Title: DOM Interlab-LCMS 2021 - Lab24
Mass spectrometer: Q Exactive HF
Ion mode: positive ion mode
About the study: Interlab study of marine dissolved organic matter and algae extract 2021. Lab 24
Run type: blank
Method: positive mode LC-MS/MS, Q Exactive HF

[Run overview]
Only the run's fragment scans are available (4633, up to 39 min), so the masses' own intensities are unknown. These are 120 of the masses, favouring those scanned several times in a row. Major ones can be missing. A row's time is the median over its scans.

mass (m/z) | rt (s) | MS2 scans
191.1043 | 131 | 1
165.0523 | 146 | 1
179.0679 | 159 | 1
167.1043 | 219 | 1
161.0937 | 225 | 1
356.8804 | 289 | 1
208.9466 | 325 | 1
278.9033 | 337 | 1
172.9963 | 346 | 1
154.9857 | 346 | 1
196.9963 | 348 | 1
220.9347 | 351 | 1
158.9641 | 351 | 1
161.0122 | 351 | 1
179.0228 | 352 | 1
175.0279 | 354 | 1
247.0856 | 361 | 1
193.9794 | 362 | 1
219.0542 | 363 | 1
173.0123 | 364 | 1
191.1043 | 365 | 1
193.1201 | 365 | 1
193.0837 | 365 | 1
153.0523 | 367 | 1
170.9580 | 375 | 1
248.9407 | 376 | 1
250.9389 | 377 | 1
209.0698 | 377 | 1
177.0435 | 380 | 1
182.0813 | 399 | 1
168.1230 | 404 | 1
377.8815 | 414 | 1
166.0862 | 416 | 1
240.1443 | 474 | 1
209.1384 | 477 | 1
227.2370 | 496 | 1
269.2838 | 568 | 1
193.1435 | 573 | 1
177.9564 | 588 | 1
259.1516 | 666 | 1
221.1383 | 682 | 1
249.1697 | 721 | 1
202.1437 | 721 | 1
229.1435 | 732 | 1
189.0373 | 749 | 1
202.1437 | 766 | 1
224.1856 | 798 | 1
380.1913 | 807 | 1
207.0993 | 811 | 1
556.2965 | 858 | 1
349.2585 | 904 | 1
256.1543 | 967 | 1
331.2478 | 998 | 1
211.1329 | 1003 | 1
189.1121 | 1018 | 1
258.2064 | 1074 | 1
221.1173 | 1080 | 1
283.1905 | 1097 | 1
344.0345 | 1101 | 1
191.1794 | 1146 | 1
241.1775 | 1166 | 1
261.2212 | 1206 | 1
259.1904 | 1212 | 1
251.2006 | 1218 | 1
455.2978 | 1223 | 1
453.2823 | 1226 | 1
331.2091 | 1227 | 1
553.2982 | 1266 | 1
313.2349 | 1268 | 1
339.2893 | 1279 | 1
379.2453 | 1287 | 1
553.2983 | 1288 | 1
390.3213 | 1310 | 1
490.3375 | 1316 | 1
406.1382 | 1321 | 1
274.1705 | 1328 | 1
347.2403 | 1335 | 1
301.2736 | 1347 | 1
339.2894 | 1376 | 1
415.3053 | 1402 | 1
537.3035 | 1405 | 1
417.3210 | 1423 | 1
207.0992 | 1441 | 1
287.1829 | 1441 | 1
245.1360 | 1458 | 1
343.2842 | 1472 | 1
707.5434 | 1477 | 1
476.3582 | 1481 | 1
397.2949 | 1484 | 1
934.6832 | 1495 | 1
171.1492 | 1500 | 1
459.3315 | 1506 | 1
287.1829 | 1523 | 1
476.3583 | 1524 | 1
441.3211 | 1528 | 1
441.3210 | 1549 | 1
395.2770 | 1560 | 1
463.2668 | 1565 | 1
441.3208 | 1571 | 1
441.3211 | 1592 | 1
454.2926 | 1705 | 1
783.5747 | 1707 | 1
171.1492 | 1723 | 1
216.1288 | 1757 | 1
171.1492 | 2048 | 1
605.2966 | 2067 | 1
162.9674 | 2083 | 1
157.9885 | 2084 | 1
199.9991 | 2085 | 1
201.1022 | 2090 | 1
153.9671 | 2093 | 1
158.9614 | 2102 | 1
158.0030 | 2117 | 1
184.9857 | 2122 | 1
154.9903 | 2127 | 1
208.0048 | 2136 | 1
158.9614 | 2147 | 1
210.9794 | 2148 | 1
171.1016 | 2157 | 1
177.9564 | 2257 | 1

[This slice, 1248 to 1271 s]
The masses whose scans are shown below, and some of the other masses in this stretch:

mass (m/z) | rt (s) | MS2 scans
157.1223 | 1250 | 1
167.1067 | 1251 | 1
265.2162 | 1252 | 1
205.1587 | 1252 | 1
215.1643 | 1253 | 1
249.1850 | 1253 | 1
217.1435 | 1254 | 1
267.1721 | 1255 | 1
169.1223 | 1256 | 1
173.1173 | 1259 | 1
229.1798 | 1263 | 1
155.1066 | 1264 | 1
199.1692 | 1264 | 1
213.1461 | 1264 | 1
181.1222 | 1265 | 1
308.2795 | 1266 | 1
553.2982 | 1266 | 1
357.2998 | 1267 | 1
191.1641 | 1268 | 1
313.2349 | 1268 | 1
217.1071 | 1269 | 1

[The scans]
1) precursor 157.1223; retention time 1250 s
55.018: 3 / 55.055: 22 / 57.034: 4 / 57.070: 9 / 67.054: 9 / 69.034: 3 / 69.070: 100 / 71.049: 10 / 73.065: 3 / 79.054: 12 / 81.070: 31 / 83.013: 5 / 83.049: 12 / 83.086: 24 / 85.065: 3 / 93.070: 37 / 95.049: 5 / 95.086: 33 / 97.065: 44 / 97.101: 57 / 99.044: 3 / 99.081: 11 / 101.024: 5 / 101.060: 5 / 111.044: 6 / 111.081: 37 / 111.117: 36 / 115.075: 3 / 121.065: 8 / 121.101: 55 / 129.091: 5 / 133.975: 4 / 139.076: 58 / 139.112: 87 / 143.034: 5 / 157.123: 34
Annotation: Likely formula C9H16O2 ([M+H]+, ion C9H17O2+). Likely class: Lactones.
Peak formulas, by exact mass:
55.055 C4H7+
57.070 C4H9+
67.054 C5H7+
69.070 C5H9+
71.049 C4H7O+
79.054 C6H7+
81.070 C6H9+
83.049 C5H7O+
83.086 C6H11+
93.070 C7H9+
95.049 C6H7O+
95.086 C7H11+
97.065 C6H9O+
97.101 C7H13+
99.081 C6H11O+
101.060 C5H9O2+
111.081 C7H11O+
111.117 C8H15+
121.101 C9H13+
129.091 C7H13O2+
139.112 C9H15O+
157.123 precursor
Structure candidates for C9H16O2 [M+H]+, most likely first:
0.03 Hept-trans-2-en-1-yl acetate, CCCCC=CCOC(C)=O
0.03 hex-2-en-1-yl propanoate, CCCC=CCOC(=O)CC
0.03 Delta-nonalactone, CCCCC1CCCC(=O)O1
0.03 Allyl hexanoate, C=CCOC(=O)CCCCC
0.88 none of these

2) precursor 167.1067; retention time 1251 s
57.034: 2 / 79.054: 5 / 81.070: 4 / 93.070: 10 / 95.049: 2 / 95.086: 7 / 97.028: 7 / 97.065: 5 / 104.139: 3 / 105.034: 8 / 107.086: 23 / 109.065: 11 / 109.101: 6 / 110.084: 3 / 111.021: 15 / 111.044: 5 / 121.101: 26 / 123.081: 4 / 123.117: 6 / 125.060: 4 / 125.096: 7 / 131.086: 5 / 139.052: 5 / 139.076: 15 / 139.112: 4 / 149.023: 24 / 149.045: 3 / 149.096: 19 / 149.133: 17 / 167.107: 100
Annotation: The ion is C10H15O2+. May be an in-source fragment.
Peak formulas, by exact mass:
57.034 C3H5O+
79.054 C6H7+
81.070 C6H9+
93.070 C7H9+
95.049 C6H7O+
95.086 C7H11+
97.028 C5H5O2+
97.065 C6H9O+
105.034 C7H5O+
107.086 C8H11+
109.065 C7H9O+
109.101 C8H13+
111.044 C6H7O2+
121.101 C9H13+
123.081 C8H11O+
123.117 C9H15+
125.060 C7H9O2+
125.096 C8H13O+
131.086 C10H11+
139.076 C8H11O2+
139.112 C9H15O+
149.096 C10H13O+
167.107 precursor

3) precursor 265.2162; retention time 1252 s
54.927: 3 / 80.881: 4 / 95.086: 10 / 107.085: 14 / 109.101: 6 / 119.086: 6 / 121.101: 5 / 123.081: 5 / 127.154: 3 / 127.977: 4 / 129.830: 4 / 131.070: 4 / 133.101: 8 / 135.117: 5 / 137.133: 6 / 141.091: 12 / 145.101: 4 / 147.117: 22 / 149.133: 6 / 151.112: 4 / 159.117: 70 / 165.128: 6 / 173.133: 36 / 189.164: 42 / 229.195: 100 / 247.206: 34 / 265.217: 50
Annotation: The ion is C17H29O2+.
Peak formulas, by exact mass:
95.086 C7H11+
107.085 C8H11+
109.101 C8H13+
119.086 C9H11+
121.101 C9H13+
123.081 C8H11O+
133.101 C10H13+
135.117 C10H15+
137.133 C10H17+
141.091 C8H13O2+
145.101 C11H13+
147.117 C11H15+
149.133 C11H17+
151.112 C10H15O+
165.128 C11H17O+
189.164 C14H21+
229.195 C17H25+
247.206 C17H27O+
265.217 precursor

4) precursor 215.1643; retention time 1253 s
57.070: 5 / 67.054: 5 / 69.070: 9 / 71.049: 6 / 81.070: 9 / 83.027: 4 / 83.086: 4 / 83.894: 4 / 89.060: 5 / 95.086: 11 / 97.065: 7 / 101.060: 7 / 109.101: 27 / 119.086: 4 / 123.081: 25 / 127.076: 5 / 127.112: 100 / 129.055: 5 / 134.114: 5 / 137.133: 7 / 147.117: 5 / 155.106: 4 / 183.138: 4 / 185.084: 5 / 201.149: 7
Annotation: Likely formula C12H22O3 ([M+H]+, ion C12H23O3+).
Peak formulas, by exact mass:
57.070 C4H9+
67.054 C5H7+
69.070 C5H9+
71.049 C4H7O+
81.070 C6H9+
83.086 C6H11+
95.086 C7H11+
97.065 C6H9O+
101.060 C5H9O2+
109.101 C8H13+
119.086 C9H11+
127.076 C7H11O2+
127.112 C8H15O+
129.055 C6H9O3+
137.133 C10H17+
147.117 C11H15+
155.106 C9H15O2+
183.138 C11H19O2+
201.149 C11H21O3+

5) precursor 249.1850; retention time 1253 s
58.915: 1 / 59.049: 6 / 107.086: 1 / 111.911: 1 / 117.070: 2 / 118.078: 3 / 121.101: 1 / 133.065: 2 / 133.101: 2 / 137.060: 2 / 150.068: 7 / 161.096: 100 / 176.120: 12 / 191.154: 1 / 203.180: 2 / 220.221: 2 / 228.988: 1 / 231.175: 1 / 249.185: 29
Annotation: The ion is C16H25O2+.
Peak formulas, by exact mass:
59.049 C3H7O+
161.096 C11H13O+
176.120 C12H16O+•
249.185 precursor

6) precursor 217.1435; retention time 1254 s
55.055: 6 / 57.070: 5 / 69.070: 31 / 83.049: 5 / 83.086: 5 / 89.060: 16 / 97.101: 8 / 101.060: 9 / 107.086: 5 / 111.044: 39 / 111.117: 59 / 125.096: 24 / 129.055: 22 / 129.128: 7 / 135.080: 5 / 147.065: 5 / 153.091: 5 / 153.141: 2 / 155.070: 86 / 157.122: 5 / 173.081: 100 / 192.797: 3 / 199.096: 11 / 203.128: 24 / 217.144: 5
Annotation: Likely formula C11H20O4 ([M+H]+, ion C11H21O4+).
Peak formulas, by exact mass:
55.055 C4H7+
57.070 C4H9+
69.070 C5H9+
83.049 C5H7O+
83.086 C6H11+
89.060 C4H9O2+
97.101 C7H13+
101.060 C5H9O2+
107.086 C8H11+
111.044 C6H7O2+
111.117 C8H15+
125.096 C8H13O+
129.055 C6H9O3+
129.128 C8H17O+
135.080 C9H11O+
147.065 C6H11O4+
153.091 C9H13O2+
155.070 C8H11O3+
157.122 C9H17O2+
173.081 C8H13O4+
203.128 C10H19O4+
217.144 precursor

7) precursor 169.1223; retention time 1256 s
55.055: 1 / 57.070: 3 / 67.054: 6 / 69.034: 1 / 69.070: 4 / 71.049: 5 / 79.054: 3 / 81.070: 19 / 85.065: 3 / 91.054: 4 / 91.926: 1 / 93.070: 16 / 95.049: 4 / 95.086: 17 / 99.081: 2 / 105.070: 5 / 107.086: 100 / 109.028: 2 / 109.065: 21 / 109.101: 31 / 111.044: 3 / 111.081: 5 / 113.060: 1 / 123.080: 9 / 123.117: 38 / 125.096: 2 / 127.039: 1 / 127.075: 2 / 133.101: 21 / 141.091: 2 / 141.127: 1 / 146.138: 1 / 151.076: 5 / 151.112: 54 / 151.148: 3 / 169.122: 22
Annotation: Likely formula C10H16O2 ([M+H]+, ion C10H17O2+).
Peak formulas, by exact mass:
67.054 C5H7+
71.049 C4H7O+
81.070 C6H9+
93.070 C7H9+
95.086 C7H11+
105.070 C8H9+
107.086 C8H11+
109.065 C7H9O+
109.101 C8H13+
111.081 C7H11O+
123.080 C8H11O+
123.117 C9H15+
133.101 C10H13+
151.112 C10H15O+
169.122 precursor

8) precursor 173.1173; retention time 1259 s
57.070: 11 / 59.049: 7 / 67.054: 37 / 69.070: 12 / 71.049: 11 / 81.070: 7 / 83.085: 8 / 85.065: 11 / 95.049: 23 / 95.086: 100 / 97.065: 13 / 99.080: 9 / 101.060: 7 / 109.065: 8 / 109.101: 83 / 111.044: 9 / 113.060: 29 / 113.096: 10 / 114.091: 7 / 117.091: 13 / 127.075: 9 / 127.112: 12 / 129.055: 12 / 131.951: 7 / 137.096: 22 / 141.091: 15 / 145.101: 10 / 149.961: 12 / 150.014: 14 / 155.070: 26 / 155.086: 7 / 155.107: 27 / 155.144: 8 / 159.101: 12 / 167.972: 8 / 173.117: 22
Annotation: Likely formula C9H16O3 ([M+H]+, ion C9H17O3+).
Peak formulas, by exact mass:
57.070 C4H9+
59.049 C3H7O+
67.054 C5H7+
69.070 C5H9+
71.049 C4H7O+
81.070 C6H9+
83.085 C6H11+
85.065 C5H9O+
95.049 C6H7O+
95.086 C7H11+
97.065 C6H9O+
99.080 C6H11O+
101.060 C5H9O2+
109.065 C7H9O+
109.101 C8H13+
111.044 C6H7O2+
113.060 C6H9O2+
113.096 C7H13O+
117.091 C6H13O2+
127.075 C7H11O2+
127.112 C8H15O+
129.055 C6H9O3+
137.096 C9H13O+
141.091 C8H13O2+
155.107 C9H15O2+
159.101 C8H15O3+
173.117 precursor

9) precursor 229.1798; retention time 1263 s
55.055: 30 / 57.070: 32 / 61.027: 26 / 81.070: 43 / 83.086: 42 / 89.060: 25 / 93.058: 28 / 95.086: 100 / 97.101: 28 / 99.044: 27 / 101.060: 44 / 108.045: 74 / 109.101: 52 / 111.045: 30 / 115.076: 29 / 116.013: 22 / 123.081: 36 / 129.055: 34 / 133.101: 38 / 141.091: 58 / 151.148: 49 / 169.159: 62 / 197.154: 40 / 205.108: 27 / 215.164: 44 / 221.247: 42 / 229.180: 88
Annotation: Likely formula C13H24O3 ([M+H]+, ion C13H25O3+).
Peak formulas, by exact mass:
55.055 C4H7+
57.070 C4H9+
81.070 C6H9+
83.086 C6H11+
95.086 C7H11+
97.101 C7H13+
99.044 C5H7O2+
101.060 C5H9O2+
109.101 C8H13+
111.045 C6H7O2+
115.076 C6H11O2+
123.081 C8H11O+
129.055 C6H9O3+
133.101 C10H13+
141.091 C8H13O2+
151.148 C11H19+
169.159 C11H21O+
197.154 C12H21O2+
215.164 C12H23O3+
229.180 precursor

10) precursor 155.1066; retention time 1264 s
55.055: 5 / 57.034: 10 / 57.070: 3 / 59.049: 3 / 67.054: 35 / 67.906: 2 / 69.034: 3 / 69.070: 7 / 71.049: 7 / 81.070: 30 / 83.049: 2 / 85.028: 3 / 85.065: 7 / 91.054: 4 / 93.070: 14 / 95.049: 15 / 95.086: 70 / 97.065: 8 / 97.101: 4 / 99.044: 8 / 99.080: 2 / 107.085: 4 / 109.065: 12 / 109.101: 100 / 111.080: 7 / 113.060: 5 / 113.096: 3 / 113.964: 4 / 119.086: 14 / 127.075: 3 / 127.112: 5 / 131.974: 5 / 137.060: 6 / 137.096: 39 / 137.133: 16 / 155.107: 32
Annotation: Likely formula C9H14O2 ([M+H]+, ion C9H15O2+).
Peak formulas, by exact mass:
55.055 C4H7+
57.034 C3H5O+
67.054 C5H7+
69.070 C5H9+
71.049 C4H7O+
81.070 C6H9+
85.065 C5H9O+
93.070 C7H9+
95.049 C6H7O+
95.086 C7H11+
97.065 C6H9O+
99.044 C5H7O2+
107.085 C8H11+
109.065 C7H9O+
109.101 C8H13+
111.080 C7H11O+
113.060 C6H9O2+
119.086 C9H11+
127.112 C8H15O+
137.096 C9H13O+
155.107 precursor
Structure candidates for C9H14O2 [M+H]+, most likely first:
0.18 5-pent-1-enyloxolan-2-one, CCCC=CC1CCC(=O)O1
0.82 none of these

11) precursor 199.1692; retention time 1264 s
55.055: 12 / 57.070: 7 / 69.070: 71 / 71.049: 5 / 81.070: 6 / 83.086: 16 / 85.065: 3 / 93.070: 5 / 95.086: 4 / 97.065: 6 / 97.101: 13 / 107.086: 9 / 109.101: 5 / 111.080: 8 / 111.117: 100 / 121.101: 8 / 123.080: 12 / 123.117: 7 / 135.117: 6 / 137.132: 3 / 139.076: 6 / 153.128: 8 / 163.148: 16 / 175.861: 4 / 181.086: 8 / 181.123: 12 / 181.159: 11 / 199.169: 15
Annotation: Likely formula C12H22O2 ([M+H]+, ion C12H23O2+).
Peak formulas, by exact mass:
55.055 C4H7+
57.070 C4H9+
69.070 C5H9+
71.049 C4H7O+
81.070 C6H9+
83.086 C6H11+
93.070 C7H9+
95.086 C7H11+
97.065 C6H9O+
97.101 C7H13+
107.086 C8H11+
109.101 C8H13+
111.080 C7H11O+
111.117 C8H15+
121.101 C9H13+
123.117 C9H15+
135.117 C10H15+
153.128 C10H17O+
163.148 C12H19+
181.159 C12H21O+
199.169 precursor

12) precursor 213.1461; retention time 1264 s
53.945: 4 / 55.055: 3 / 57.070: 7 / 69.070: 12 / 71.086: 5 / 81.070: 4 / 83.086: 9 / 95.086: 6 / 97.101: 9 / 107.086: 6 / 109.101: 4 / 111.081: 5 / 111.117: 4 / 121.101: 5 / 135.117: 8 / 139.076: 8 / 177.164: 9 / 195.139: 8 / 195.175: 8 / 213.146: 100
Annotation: Likely formula C10H22O3 ([M+Na]+, ion C10H22NaO3+). This ion alone may not settle the call.
Peak formulas, by exact mass:
55.055 C4H7+
57.070 C4H9+
69.070 C5H9+
71.086 C5H11+
81.070 C6H9+
83.086 C6H11+
95.086 C7H11+
97.101 C7H13+
107.086 C8H11+
109.101 C8H13+
111.081 C7H11O+
111.117 C8H15+
121.101 C9H13+
135.117 C10H15+
213.146 precursor

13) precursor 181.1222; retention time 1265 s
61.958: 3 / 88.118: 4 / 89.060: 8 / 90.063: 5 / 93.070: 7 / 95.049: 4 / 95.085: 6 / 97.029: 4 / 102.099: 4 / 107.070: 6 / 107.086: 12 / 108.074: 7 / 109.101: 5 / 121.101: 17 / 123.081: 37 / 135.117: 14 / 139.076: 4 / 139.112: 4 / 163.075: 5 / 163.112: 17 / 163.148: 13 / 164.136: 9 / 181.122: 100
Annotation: The ion is C11H17O2+.
Peak formulas, by exact mass:
93.070 C7H9+
95.049 C6H7O+
95.085 C7H11+
97.029 C5H5O2+
107.086 C8H11+
109.101 C8H13+
121.101 C9H13+
123.081 C8H11O+
135.117 C10H15+
139.076 C8H11O2+
139.112 C9H15O+
163.112 C11H15O+
181.122 precursor

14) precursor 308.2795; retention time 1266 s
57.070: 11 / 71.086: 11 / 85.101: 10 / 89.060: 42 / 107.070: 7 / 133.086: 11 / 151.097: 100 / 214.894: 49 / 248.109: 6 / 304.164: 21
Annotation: Likely formula C16H34O4 ([M+NH4]+, ion C16H38NO4+). Likely class: Organooxygen compounds.
Peak formulas, by exact mass:
57.070 C4H9+
71.086 C5H11+
85.101 C6H13+
107.070 C4H11O3+
151.097 C6H15O4+
Structure candidates for C16H34O4 [M+NH4]+, most likely first:
0.46 2-[2-(2-decoxyethoxy)ethoxy]ethanol, CCCCCCCCCCOCCOCCOCCO
0.14 2-[2-(2-decan-2-yloxyethoxy)ethoxy]ethanol, CCCCCCCCC(C)OCCOCCOCCO
0.40 none of these

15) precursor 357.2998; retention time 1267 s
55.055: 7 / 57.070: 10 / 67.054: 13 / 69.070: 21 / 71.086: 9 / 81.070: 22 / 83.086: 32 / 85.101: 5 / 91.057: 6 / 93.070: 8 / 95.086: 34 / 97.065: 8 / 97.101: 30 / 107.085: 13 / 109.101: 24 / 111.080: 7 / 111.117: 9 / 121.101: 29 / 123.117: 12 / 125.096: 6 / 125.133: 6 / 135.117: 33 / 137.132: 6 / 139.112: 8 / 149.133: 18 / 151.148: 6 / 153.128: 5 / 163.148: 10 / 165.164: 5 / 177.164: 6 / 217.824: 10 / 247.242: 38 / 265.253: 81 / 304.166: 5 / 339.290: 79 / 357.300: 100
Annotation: Lipid MG 18:1 (C21H40O4, [M+H]+), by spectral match.
Peak formulas, by exact mass:
55.055 C4H7+
57.070 C4H9+
67.054 C5H7+
69.070 C5H9+
71.086 C5H11+
81.070 C6H9+
83.086 C6H11+
85.101 C6H13+
93.070 C7H9+
95.086 C7H11+
97.065 C6H9O+
97.101 C7H13+
107.085 C8H11+
109.101 C8H13+
111.080 C7H11O+
111.117 C8H15+
121.101 C9H13+
123.117 C9H15+
125.096 C8H13O+
125.133 C9H17+
135.117 C10H15+
137.132 C10H17+
139.112 C9H15O+
149.133 C11H17+
151.148 C11H19+
153.128 C10H17O+
163.148 C12H19+
165.164 C12H21+
177.164 C13H21+
247.242 C18H31+
265.253 C18H33O+
339.290 C21H39O3+
357.300 precursor

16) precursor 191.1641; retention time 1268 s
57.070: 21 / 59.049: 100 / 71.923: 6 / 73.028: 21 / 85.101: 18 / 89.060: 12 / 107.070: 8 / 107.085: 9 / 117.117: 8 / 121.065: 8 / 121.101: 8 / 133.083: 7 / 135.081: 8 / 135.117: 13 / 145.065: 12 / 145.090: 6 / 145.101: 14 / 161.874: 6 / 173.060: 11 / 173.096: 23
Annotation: Likely formula C10H22O3 ([M+H]+, ion C10H23O3+).
Peak formulas, by exact mass:
57.070 C4H9+
59.049 C3H7O+
73.028 C3H5O2+
85.101 C6H13+
89.060 C4H9O2+
107.070 C4H11O3+
107.085 C8H11+
121.101 C9H13+

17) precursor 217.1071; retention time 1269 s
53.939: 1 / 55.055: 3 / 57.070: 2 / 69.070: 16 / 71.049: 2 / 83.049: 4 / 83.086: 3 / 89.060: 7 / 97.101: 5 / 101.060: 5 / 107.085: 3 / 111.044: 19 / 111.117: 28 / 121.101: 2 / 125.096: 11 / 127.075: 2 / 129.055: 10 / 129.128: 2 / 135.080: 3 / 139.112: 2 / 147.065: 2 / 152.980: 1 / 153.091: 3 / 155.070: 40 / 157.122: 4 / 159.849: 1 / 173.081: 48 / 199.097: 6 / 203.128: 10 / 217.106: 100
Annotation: Best ion formula, uncertain: C10H17O5+.
Peak formulas, by exact mass:
55.055 C4H7+
57.070 C4H9+
69.070 C5H9+
71.049 C4H7O+
83.049 C5H7O+
83.086 C6H11+
89.060 C4H9O2+
97.101 C7H13+
101.060 C5H9O2+
107.085 C8H11+
111.044 C6H7O2+
111.117 C8H15+
121.101 C9H13+
125.096 C8H13O+
129.055 C6H9O3+
129.128 C8H17O+
135.080 C9H11O+
153.091 C9H13O2+
155.070 C8H11O3+
173.081 C8H13O4+
199.097 C10H15O4+
217.106 precursor

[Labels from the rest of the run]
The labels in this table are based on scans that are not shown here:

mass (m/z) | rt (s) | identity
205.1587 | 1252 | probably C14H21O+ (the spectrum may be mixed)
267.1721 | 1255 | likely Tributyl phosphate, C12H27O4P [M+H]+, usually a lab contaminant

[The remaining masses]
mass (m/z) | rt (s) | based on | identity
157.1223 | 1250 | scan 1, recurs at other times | probably C9H16O2 [M+H]+ (perhaps background, or a peak's tail)
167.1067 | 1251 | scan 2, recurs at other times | C10H15O2+ (perhaps background, or a peak's tail)
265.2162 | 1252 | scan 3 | C17H29O2+
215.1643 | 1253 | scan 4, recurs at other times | probably C12H22O3 [M+H]+ (perhaps background, or a peak's tail)
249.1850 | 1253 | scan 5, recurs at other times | C16H25O2+ (perhaps background, or a peak's tail)
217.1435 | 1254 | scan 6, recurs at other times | probably C11H20O4 [M+H]+ (perhaps background, or a peak's tail)
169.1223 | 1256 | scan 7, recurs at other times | probably C10H16O2 [M+H]+ (perhaps background, or a peak's tail)
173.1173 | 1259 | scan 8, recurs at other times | probably C9H16O3 [M+H]+ (perhaps background, or a peak's tail)
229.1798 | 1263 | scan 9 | probably C13H24O3 [M+H]+
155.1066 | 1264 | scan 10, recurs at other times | probably C9H14O2 [M+H]+ (perhaps background, or a peak's tail)
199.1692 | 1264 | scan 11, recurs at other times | probably C12H22O2 [M+H]+ (perhaps background, or a peak's tail)
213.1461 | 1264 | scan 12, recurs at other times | probably C10H22O3 [M+Na]+ (perhaps background, or a peak's tail)
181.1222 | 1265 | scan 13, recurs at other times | C11H17O2+ (perhaps background, or a peak's tail)
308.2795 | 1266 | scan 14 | probably C16H34O4 [M+NH4]+
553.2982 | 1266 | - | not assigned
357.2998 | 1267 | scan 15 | putatively MG 18:1, C21H40O4 [M+H]+
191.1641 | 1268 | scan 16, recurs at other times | probably C10H22O3 [M+H]+ (perhaps background, or a peak's tail)
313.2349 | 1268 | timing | probably [M+Na]+ of the molecule that gives 308.2795 (C16H34O4)
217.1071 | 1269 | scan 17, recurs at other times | tentatively C10H17O5+ (perhaps background, or a peak's tail)

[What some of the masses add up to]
- At 1266 s, 2 masses probably come from one molecule, C16H34O4: 308.2795 [M+NH4]+ and 313.2349 [M+Na]+.